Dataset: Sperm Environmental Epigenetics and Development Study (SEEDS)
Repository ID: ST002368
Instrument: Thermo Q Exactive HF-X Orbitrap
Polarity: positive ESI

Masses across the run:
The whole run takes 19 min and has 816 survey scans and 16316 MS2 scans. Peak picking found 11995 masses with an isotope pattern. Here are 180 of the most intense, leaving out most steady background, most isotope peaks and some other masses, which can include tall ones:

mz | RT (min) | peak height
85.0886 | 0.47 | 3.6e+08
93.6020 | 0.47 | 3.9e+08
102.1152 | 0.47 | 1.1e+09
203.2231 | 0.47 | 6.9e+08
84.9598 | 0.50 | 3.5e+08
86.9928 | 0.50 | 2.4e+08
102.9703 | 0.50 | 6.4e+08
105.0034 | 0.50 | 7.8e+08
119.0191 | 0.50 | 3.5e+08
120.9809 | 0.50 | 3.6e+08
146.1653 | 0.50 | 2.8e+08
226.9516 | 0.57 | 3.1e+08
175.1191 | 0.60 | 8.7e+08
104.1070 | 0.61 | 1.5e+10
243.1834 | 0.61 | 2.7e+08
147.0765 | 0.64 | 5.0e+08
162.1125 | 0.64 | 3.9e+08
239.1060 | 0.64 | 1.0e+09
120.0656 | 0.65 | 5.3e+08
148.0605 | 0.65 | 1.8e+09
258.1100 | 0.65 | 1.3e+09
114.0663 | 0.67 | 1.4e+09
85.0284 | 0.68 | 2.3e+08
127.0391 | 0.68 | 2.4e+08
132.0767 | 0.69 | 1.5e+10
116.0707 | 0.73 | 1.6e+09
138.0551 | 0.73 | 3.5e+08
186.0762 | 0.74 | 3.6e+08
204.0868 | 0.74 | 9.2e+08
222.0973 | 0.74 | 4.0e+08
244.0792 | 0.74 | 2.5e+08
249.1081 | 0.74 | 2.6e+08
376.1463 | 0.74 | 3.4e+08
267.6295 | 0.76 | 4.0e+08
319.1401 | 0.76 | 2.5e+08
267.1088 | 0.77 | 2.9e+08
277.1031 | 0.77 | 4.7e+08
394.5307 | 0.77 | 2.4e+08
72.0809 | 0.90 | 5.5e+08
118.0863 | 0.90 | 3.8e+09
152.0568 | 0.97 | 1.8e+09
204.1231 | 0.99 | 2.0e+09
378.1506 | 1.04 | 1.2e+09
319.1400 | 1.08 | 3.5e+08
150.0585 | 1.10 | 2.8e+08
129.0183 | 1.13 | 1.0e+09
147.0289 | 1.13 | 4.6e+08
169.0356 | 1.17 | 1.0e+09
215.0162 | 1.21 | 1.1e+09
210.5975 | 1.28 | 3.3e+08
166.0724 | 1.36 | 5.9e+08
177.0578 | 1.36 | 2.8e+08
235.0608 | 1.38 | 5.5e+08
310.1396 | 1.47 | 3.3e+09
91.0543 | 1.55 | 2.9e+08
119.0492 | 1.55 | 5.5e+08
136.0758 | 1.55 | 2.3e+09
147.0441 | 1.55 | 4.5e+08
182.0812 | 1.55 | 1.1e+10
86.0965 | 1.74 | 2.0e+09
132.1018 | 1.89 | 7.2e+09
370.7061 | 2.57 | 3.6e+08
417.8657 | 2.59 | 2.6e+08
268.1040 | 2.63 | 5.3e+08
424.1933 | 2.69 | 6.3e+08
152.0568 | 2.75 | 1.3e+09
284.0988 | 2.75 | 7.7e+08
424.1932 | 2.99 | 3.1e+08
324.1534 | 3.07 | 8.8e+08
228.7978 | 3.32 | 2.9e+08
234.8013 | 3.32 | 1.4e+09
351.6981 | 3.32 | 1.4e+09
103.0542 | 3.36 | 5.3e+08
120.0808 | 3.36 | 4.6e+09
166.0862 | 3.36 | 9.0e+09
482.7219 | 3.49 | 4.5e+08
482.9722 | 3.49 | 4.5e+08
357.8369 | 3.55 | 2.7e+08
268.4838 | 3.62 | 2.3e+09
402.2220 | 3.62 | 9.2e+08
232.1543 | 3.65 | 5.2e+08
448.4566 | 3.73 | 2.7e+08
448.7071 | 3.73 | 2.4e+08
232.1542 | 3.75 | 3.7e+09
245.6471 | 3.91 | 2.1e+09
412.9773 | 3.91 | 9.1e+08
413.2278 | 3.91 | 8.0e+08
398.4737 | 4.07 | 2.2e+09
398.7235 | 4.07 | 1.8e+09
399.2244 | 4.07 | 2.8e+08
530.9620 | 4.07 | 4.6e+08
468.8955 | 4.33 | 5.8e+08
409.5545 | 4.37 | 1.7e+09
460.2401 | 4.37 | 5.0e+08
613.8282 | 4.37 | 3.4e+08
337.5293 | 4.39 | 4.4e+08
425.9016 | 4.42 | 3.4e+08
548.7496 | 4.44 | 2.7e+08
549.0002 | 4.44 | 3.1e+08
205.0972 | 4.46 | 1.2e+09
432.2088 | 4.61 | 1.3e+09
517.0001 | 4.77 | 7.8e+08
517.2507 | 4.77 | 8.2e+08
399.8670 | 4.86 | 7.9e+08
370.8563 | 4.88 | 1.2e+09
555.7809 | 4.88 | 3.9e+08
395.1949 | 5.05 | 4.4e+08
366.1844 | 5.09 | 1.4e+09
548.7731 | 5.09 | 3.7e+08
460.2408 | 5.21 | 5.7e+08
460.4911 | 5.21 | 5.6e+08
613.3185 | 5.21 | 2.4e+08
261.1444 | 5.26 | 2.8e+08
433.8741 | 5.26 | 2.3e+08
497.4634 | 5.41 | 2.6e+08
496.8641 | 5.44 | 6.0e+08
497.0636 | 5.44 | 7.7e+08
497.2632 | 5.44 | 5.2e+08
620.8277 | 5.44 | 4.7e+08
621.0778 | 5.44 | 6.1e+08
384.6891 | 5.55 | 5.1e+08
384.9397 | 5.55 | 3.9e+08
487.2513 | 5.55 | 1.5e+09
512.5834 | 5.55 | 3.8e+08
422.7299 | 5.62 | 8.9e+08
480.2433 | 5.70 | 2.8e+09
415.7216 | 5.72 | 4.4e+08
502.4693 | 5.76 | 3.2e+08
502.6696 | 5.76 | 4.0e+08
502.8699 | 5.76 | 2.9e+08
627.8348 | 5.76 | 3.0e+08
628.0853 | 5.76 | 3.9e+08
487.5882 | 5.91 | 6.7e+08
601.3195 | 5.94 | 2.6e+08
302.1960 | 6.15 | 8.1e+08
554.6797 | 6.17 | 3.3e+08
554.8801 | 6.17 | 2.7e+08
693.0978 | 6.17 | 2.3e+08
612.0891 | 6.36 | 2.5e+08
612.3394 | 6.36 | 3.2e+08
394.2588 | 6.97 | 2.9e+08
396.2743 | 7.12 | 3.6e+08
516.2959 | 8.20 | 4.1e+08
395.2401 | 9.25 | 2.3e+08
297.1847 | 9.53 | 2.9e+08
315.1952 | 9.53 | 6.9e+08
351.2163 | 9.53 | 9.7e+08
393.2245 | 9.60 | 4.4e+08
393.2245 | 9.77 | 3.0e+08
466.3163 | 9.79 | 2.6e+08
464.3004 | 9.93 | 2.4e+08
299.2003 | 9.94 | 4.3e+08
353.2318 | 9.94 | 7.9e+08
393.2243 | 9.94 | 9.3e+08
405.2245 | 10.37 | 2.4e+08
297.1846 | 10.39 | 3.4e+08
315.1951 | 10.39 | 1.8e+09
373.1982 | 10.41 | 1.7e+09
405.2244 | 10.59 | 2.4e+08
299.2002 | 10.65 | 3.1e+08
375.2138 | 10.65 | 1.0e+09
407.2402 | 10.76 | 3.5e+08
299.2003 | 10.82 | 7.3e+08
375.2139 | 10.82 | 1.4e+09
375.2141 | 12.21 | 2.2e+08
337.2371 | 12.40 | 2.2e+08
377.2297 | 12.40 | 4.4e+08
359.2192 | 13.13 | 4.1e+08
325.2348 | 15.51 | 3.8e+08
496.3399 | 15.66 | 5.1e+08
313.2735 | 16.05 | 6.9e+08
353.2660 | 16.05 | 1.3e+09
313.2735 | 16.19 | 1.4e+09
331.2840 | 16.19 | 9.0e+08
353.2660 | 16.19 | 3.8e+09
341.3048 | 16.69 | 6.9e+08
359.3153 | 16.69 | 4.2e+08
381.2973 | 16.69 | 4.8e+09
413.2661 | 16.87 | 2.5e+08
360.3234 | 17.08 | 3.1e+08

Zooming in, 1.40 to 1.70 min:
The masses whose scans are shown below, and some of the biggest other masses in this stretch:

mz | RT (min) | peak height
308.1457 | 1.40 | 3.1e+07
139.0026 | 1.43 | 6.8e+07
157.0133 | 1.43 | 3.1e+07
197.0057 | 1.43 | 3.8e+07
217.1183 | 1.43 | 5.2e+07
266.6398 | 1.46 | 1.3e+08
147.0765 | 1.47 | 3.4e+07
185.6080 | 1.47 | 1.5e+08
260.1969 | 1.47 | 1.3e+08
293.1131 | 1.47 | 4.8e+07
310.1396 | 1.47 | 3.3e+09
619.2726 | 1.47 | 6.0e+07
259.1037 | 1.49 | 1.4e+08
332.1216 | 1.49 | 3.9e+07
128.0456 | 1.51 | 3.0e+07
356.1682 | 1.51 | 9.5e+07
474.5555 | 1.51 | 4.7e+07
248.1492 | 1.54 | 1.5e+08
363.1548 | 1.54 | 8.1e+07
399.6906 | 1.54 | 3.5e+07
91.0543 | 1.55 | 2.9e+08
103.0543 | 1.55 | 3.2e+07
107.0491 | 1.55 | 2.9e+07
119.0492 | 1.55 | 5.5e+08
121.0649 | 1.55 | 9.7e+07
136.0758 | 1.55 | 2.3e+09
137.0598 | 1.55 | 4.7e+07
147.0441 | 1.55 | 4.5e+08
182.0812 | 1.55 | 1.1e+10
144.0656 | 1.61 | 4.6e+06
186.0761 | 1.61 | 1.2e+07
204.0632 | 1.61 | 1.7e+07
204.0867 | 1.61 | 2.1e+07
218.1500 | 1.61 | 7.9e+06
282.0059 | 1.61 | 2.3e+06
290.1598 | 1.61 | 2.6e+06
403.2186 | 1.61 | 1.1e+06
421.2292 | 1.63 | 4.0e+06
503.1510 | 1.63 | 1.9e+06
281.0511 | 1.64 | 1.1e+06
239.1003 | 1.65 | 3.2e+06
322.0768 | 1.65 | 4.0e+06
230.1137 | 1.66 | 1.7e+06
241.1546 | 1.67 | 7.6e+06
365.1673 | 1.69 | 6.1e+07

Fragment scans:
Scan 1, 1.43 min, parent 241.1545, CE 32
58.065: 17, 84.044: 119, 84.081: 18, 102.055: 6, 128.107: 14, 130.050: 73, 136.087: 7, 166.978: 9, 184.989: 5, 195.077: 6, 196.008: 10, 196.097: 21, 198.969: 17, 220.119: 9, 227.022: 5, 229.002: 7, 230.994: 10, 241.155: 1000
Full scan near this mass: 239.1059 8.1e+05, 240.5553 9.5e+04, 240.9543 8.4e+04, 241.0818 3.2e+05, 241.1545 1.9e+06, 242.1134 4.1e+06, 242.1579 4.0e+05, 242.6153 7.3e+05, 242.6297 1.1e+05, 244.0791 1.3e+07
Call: Composition C12H21N2O3+; not identified further.
Peak assignments:
m/z 241.155 C12H21N2O3+ precursor
m/z 196.097 C10H14NO3+
m/z 130.050 C5H8NO3+
m/z 128.107 C7H14NO+
m/z 102.055 C4H8NO2+
m/z 84.081 C5H10N+
m/z 84.044 C4H6NO+
m/z 58.065 C3H8N+

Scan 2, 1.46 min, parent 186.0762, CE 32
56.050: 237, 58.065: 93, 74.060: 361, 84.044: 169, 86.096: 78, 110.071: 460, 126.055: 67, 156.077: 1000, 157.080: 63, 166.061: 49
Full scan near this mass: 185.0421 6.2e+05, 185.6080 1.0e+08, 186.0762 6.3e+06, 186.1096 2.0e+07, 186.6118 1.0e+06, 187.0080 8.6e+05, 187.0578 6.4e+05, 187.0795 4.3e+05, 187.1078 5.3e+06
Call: Tentative composition C8H12NO4+. May be an in-source fragment. The spectrum may be mixed.

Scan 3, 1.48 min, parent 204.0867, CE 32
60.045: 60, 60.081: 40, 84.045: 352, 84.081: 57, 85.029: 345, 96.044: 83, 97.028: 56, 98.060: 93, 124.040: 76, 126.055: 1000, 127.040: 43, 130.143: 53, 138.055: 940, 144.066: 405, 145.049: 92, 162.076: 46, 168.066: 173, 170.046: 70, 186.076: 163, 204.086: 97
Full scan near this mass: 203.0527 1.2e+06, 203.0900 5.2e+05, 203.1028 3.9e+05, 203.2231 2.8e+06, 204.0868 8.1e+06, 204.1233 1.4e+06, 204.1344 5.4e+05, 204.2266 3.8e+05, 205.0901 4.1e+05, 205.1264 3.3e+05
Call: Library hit: N-acetylglucosamine; C8H15NO6; [M+H-H2O]+; OC1C(CO)OC(O)C(N=C(C)O)C1O. Alternative with the same formula: N-Acetyl-D-Mannosamine (CC(O)=NC(C=O)C(O)C(O)C(O)CO). (Organic oxygen compounds > Organooxygen compounds).
Peak assignments:
m/z 204.086 C8H14NO5+ precursor
m/z 186.076 C8H12NO4+
m/z 168.066 C8H10NO3+
m/z 162.076 C6H12NO4+
m/z 144.066 C6H10NO3+
m/z 138.055 C7H8NO2+
m/z 127.040 C6H7O3+
m/z 126.055 C6H8NO2+
m/z 124.040 C6H6NO2+
m/z 98.060 C5H8NO+
m/z 97.028 C5H5O2+
m/z 96.044 C5H6NO+
m/z 84.045 C4H6NO+
m/z 60.045 C2H6NO+

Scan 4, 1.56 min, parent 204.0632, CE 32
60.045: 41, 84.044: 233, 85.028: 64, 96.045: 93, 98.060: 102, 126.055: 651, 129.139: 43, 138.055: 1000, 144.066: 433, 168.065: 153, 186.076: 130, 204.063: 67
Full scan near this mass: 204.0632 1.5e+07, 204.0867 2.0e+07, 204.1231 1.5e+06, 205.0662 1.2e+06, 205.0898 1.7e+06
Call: Composition C9H11NNaO3+; not identified further. This ion alone may not settle the call.
Peak assignments:
m/z 204.063 C9H11NNaO3+ precursor
m/z 168.065 C8H10NO3+
m/z 144.066 C6H10NO3+
m/z 138.055 C7H8NO2+
m/z 126.055 C6H8NO2+
m/z 98.060 C5H8NO+
m/z 96.045 C5H6NO+
m/z 85.028 C4H5O2+
m/z 84.044 C4H6NO+
m/z 60.045 C2H6NO+

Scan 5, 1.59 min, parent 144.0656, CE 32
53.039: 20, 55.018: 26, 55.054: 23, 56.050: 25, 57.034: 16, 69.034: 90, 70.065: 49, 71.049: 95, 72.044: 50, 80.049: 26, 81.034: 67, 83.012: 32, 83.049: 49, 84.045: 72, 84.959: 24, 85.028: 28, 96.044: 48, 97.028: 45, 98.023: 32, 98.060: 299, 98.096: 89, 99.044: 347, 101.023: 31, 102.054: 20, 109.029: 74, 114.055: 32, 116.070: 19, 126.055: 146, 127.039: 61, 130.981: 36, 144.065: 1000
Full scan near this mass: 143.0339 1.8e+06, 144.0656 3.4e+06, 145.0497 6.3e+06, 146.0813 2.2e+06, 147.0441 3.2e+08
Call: Comes out with scan 3, whose fragments include this mass, so it may be a piece formed before the scan. From this scan alone: Composition C6H10NO3+; not identified further. May be an in-source fragment.
Peak assignments:
m/z 144.065 C6H10NO3+ precursor
m/z 127.039 C6H7O3+
m/z 126.055 C6H8NO2+
m/z 116.070 C5H10NO2+
m/z 114.055 C5H8NO2+
m/z 109.029 C6H5O2+
m/z 102.054 C4H8NO2+
m/z 101.023 C4H5O3+
m/z 99.044 C5H7O2+
m/z 98.060 C5H8NO+
m/z 98.023 C4H4NO2+
m/z 97.028 C5H5O2+
m/z 96.044 C5H6NO+
m/z 85.028 C4H5O2+
m/z 84.045 C4H6NO+
m/z 83.049 C5H7O+
m/z 83.012 C4H3O2+
m/z 81.034 C5H5O+
m/z 80.049 C5H6N+
m/z 72.044 C3H6NO+
m/z 71.049 C4H7O+
m/z 70.065 C4H8N+
m/z 69.034 C4H5O+
m/z 57.034 C3H5O+
m/z 56.050 C3H6N+
m/z 55.054 C4H7+
m/z 55.018 C3H3O+
m/z 53.039 C4H5+

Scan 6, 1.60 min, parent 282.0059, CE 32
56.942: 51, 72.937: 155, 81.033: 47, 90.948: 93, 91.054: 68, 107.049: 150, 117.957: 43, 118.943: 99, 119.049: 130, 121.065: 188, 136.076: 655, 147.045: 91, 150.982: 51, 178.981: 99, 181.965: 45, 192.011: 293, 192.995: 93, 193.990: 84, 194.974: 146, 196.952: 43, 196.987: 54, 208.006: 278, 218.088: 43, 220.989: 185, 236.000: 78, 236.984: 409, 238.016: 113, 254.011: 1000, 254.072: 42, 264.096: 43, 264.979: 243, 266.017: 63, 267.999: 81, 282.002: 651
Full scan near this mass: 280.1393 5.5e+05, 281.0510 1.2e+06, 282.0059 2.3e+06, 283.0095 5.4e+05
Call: Probably not a sample metabolite as such: iron adduct ion, FeC10H12NO5+.

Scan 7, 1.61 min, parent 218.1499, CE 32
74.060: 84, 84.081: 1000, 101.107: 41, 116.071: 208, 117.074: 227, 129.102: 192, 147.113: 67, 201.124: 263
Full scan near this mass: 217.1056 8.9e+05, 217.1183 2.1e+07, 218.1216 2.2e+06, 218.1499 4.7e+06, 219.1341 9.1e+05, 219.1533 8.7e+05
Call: Composition C9H20N3O3+; not identified further. Likely class: Carboxylic acids and derivatives.
Peak assignments:
m/z 201.124 C9H17N2O3+
m/z 147.113 C6H15N2O2+
m/z 129.102 C6H13N2O+
m/z 116.071 C5H10NO2+
m/z 101.107 C5H13N2+
m/z 84.081 C5H10N+
m/z 74.060 C3H8NO+

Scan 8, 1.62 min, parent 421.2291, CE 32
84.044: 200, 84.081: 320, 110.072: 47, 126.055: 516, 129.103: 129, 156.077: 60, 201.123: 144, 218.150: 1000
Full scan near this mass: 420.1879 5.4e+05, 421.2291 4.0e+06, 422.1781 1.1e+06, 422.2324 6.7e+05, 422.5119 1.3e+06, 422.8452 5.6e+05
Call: Neutral losses: C8H13NO5 to 218.150. Formula candidates: C17H33N4O8+ 0.55. Top candidate: [M+H]+ of C17H32N4O8. If C17H33N4O8+: assigned product ions: 218.150 C9H20N3O3+, 201.123 C9H17N2O3+, 156.077 C6H10N3O2+, 129.103 C6H13N2O+, 126.055 C6H8NO2+, 110.072 C5H8N3+, 84.081 C5H10N+, 84.044 C4H6NO+.

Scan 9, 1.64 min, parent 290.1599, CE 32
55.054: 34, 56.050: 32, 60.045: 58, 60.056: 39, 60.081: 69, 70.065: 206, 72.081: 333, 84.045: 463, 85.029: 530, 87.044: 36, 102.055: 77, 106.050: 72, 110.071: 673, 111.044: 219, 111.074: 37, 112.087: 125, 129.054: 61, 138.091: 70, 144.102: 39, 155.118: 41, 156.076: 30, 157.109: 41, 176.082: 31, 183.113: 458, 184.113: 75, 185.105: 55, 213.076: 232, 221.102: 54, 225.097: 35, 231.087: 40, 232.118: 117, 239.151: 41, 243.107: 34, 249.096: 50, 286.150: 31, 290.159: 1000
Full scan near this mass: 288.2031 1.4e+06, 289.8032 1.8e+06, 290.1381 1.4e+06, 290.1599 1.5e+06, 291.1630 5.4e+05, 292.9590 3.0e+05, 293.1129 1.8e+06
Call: Low-mass fragments fit 157.109 C6H13N4O+, 155.118 C8H15N2O+, 144.102 C7H14NO2+, 112.087 C5H10N3+, 111.044 C6H7O2+, 110.071 C5H8N3+, 106.050 C3H8NO3+, 102.055 C4H8NO2+, 87.044 C4H7O2+, 85.029 C4H5O2+, 84.045 C4H6NO+, 72.081 C4H10N+, 70.065 C4H8N+, 60.081 C3H10N+, 60.045 C2H6NO+. Possible markers: 110.071 (histidine immonium), 85.029 (the acylcarnitine marker), 84.045 (glutamate or glutamine fragment). The spectrum may be mixed.

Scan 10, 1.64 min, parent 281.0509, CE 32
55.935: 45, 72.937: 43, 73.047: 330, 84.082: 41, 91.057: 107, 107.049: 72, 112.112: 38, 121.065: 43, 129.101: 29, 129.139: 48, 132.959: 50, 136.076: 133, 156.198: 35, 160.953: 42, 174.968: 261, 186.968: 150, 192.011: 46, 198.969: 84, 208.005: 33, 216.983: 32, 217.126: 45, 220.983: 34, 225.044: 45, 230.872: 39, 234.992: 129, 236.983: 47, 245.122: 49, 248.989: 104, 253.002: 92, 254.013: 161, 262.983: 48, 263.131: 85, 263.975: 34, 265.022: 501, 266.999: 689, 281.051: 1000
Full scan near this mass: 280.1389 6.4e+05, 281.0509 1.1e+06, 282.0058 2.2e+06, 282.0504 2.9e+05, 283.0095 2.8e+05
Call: Likely siloxane background ion.

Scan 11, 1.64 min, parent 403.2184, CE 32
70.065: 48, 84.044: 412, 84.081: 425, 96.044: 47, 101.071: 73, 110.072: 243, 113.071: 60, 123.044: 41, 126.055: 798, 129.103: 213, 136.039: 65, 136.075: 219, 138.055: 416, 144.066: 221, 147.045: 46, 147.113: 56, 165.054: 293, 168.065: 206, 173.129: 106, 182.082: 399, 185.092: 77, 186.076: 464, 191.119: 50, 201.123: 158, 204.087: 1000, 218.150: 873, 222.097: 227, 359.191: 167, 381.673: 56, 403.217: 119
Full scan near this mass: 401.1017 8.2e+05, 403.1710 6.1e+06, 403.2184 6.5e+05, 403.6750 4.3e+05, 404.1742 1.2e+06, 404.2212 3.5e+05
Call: Low-mass fragments fit 173.129 C8H17N2O2+, 168.065 C8H10NO3+, 147.113 C6H15N2O2+, 144.066 C6H10NO3+, 129.103 C6H13N2O+, 126.055 C6H8NO2+, 113.071 C5H9N2O+, 110.072 C5H8N3+, 101.071 C4H9N2O+, 84.081 C5H10N+, 84.044 C4H6NO+. Possible markers: 110.072 (histidine immonium), 84.081 (lysine or pipecolate immonium), 84.044 (glutamate or glutamine fragment). The spectrum may be mixed.

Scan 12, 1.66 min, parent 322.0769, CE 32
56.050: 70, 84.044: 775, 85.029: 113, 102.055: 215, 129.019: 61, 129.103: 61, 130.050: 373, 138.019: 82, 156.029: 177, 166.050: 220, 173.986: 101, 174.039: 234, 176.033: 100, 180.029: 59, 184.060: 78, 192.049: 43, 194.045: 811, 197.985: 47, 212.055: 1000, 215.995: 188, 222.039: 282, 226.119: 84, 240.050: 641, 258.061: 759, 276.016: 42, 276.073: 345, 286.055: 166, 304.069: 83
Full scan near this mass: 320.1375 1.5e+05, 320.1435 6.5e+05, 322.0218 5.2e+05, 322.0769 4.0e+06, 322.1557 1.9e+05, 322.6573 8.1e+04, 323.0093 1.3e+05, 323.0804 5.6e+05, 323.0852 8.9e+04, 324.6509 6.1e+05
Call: C11H16NO10+; most likely C11H15NO10 as [M+H]+. No structure assigned. Likely class: Carboxylic acids and derivatives.
Peak assignments:
m/z 286.055 C11H12NO8+
m/z 258.061 C10H12NO7+
m/z 240.050 C10H10NO6+
m/z 222.039 C10H8NO5+
m/z 212.055 C9H10NO5+
m/z 194.045 C9H8NO4+
m/z 184.060 C8H10NO4+
m/z 180.029 C8H6NO4+
m/z 174.039 C6H8NO5+
m/z 166.050 C8H8NO3+
m/z 156.029 C6H6NO4+
m/z 138.019 C6H4NO3+
m/z 130.050 C5H8NO3+
m/z 129.019 C5H5O4+
m/z 102.055 C4H8NO2+
m/z 85.029 C4H5O2+
m/z 84.044 C4H6NO+
m/z 56.050 C3H6N+
Chance of each structure for C11H15NO10 [M+H]+:
0.37 O=C(O)CCC(NC(=O)CC(O)(CC(=O)O)C(=O)O)C(=O)O
0.11 O=C(O)CCC(NC(=O)C(O)(CC(=O)O)CC(=O)O)C(=O)O
0.06 NC(CCC(=O)O)C(=O)OC(CC(=O)O)(CC(=O)O)C(=O)O
0.46 not listed

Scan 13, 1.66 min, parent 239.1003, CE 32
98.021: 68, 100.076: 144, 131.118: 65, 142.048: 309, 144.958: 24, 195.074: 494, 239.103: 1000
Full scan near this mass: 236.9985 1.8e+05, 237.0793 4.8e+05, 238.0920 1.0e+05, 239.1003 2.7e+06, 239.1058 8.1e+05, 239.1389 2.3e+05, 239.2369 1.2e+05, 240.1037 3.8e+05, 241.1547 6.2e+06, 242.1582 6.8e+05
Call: Low-mass fragments fit 131.118 C6H15N2O+, 100.076 C5H10NO+. Formula candidates: C9H16N2NaO4+ 0.45.

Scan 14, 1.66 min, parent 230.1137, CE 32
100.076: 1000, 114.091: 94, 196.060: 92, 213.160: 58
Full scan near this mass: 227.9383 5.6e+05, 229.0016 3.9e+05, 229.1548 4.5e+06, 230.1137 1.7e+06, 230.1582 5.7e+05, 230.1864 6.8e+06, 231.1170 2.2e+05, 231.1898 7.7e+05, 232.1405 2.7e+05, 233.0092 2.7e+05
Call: Tentatively asparagylproline, NC(=O)CC(N)C(=O)N1CCCC1C(=O)O or a related isomer (C9H15N3O4, [M+H]+). This scan alone may not settle the call. The spectrum may be mixed.
Peak assignments:
m/z 114.091 C6H12NO+
m/z 100.076 C5H10NO+

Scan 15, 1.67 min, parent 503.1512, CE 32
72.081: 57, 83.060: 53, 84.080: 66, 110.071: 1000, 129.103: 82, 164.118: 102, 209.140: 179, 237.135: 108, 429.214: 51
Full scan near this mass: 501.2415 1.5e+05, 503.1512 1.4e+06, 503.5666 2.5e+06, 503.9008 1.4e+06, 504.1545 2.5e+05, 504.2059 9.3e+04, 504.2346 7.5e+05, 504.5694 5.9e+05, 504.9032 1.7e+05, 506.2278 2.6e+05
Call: Low-mass fragments fit 164.118 C9H14N3+, 129.103 C6H13N2O+, 110.071 C5H8N3+, 84.080 C5H10N+, 83.060 C4H7N2+, 72.081 C4H10N+. Possible markers: 110.071 (histidine immonium). The spectrum may be mixed.

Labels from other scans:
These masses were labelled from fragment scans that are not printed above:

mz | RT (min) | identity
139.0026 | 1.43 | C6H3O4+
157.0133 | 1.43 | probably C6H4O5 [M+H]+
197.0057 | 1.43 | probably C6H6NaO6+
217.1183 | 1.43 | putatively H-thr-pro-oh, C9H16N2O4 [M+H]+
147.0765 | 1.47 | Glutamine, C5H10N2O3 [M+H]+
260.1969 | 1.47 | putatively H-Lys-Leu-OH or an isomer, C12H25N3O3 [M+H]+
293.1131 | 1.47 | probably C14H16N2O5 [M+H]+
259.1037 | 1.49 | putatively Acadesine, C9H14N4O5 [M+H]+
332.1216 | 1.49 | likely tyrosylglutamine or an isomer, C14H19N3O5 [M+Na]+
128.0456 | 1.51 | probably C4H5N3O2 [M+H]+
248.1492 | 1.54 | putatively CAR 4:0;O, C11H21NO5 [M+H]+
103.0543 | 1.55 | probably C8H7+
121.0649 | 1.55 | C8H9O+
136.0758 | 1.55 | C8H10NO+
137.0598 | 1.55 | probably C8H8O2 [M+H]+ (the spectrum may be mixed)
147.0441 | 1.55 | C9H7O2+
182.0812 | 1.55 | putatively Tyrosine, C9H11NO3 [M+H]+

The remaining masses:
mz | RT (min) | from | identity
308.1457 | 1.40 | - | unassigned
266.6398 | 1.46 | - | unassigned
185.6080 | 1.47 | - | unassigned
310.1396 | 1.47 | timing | probably [M+H]+ of the molecule that gives 332.1216 (likely tyrosylglutamine or an isomer)
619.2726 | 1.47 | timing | probably [2M+H]+ of the molecule that gives 332.1216 (likely tyrosylglutamine or an isomer)
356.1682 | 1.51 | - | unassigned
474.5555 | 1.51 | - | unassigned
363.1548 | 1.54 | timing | probably [2M+H]+ of the molecule that gives 182.0812 (putatively Tyrosine)
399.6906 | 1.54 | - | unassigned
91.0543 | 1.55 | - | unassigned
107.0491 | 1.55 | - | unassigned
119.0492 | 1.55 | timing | probably [M+H-H2O]+ of the molecule that gives 137.0598 (C8H8O2)
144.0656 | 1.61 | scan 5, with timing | C6H10NO3+, probably an in-source fragment of the molecule that gives 204.0867 (putatively N-acetylglucosamine or an isomer)
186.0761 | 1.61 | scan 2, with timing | probably [M+H-2H2O]+ of the molecule that gives 204.0867 (putatively N-acetylglucosamine or an isomer)
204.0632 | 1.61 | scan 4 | probably C9H11NNaO3+
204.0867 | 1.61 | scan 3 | putatively N-acetylglucosamine or an isomer, C8H15NO6 [M+H-H2O]+
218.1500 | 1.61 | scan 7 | C9H20N3O3+
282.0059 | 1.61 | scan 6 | probably an iron adduct ion
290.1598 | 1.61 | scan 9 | unassigned
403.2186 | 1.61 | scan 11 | unassigned
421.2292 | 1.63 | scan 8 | unassigned
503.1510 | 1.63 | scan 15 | unassigned
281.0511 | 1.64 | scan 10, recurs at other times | probably a siloxane background ion (perhaps background, or a peak's tail)
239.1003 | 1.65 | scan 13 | unassigned
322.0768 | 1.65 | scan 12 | probably C11H15NO10 [M+H]+
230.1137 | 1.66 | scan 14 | tentatively asparagylproline or an isomer, C9H15N3O4 [M+H]+ (the spectrum may be mixed)
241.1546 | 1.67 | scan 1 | C12H21N2O3+
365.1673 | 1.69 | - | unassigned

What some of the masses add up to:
- At 1.49 min, 3 masses probably come from one molecule, likely tyrosylglutamine or an isomer (C14H19N3O5): 332.1216 [M+Na]+, 310.1396 [M+H]+ and 619.2726 [2M+H]+.
- At 1.55 min, 2 masses probably come from one molecule, putatively Tyrosine (C9H11NO3): 182.0812 [M+H]+ and 363.1548 [2M+H]+.
- At 1.55 min, 2 masses probably come from one molecule, C8H8O2: 137.0598 [M+H]+ and 119.0492 [M+H-H2O]+.
- At 1.61 min, 3 masses probably come from one molecule, putatively N-acetylglucosamine or an isomer (C8H15NO6): 204.0867 [M+H-H2O]+, 186.0761 [M+H-2H2O]+ and 144.0656 fragment.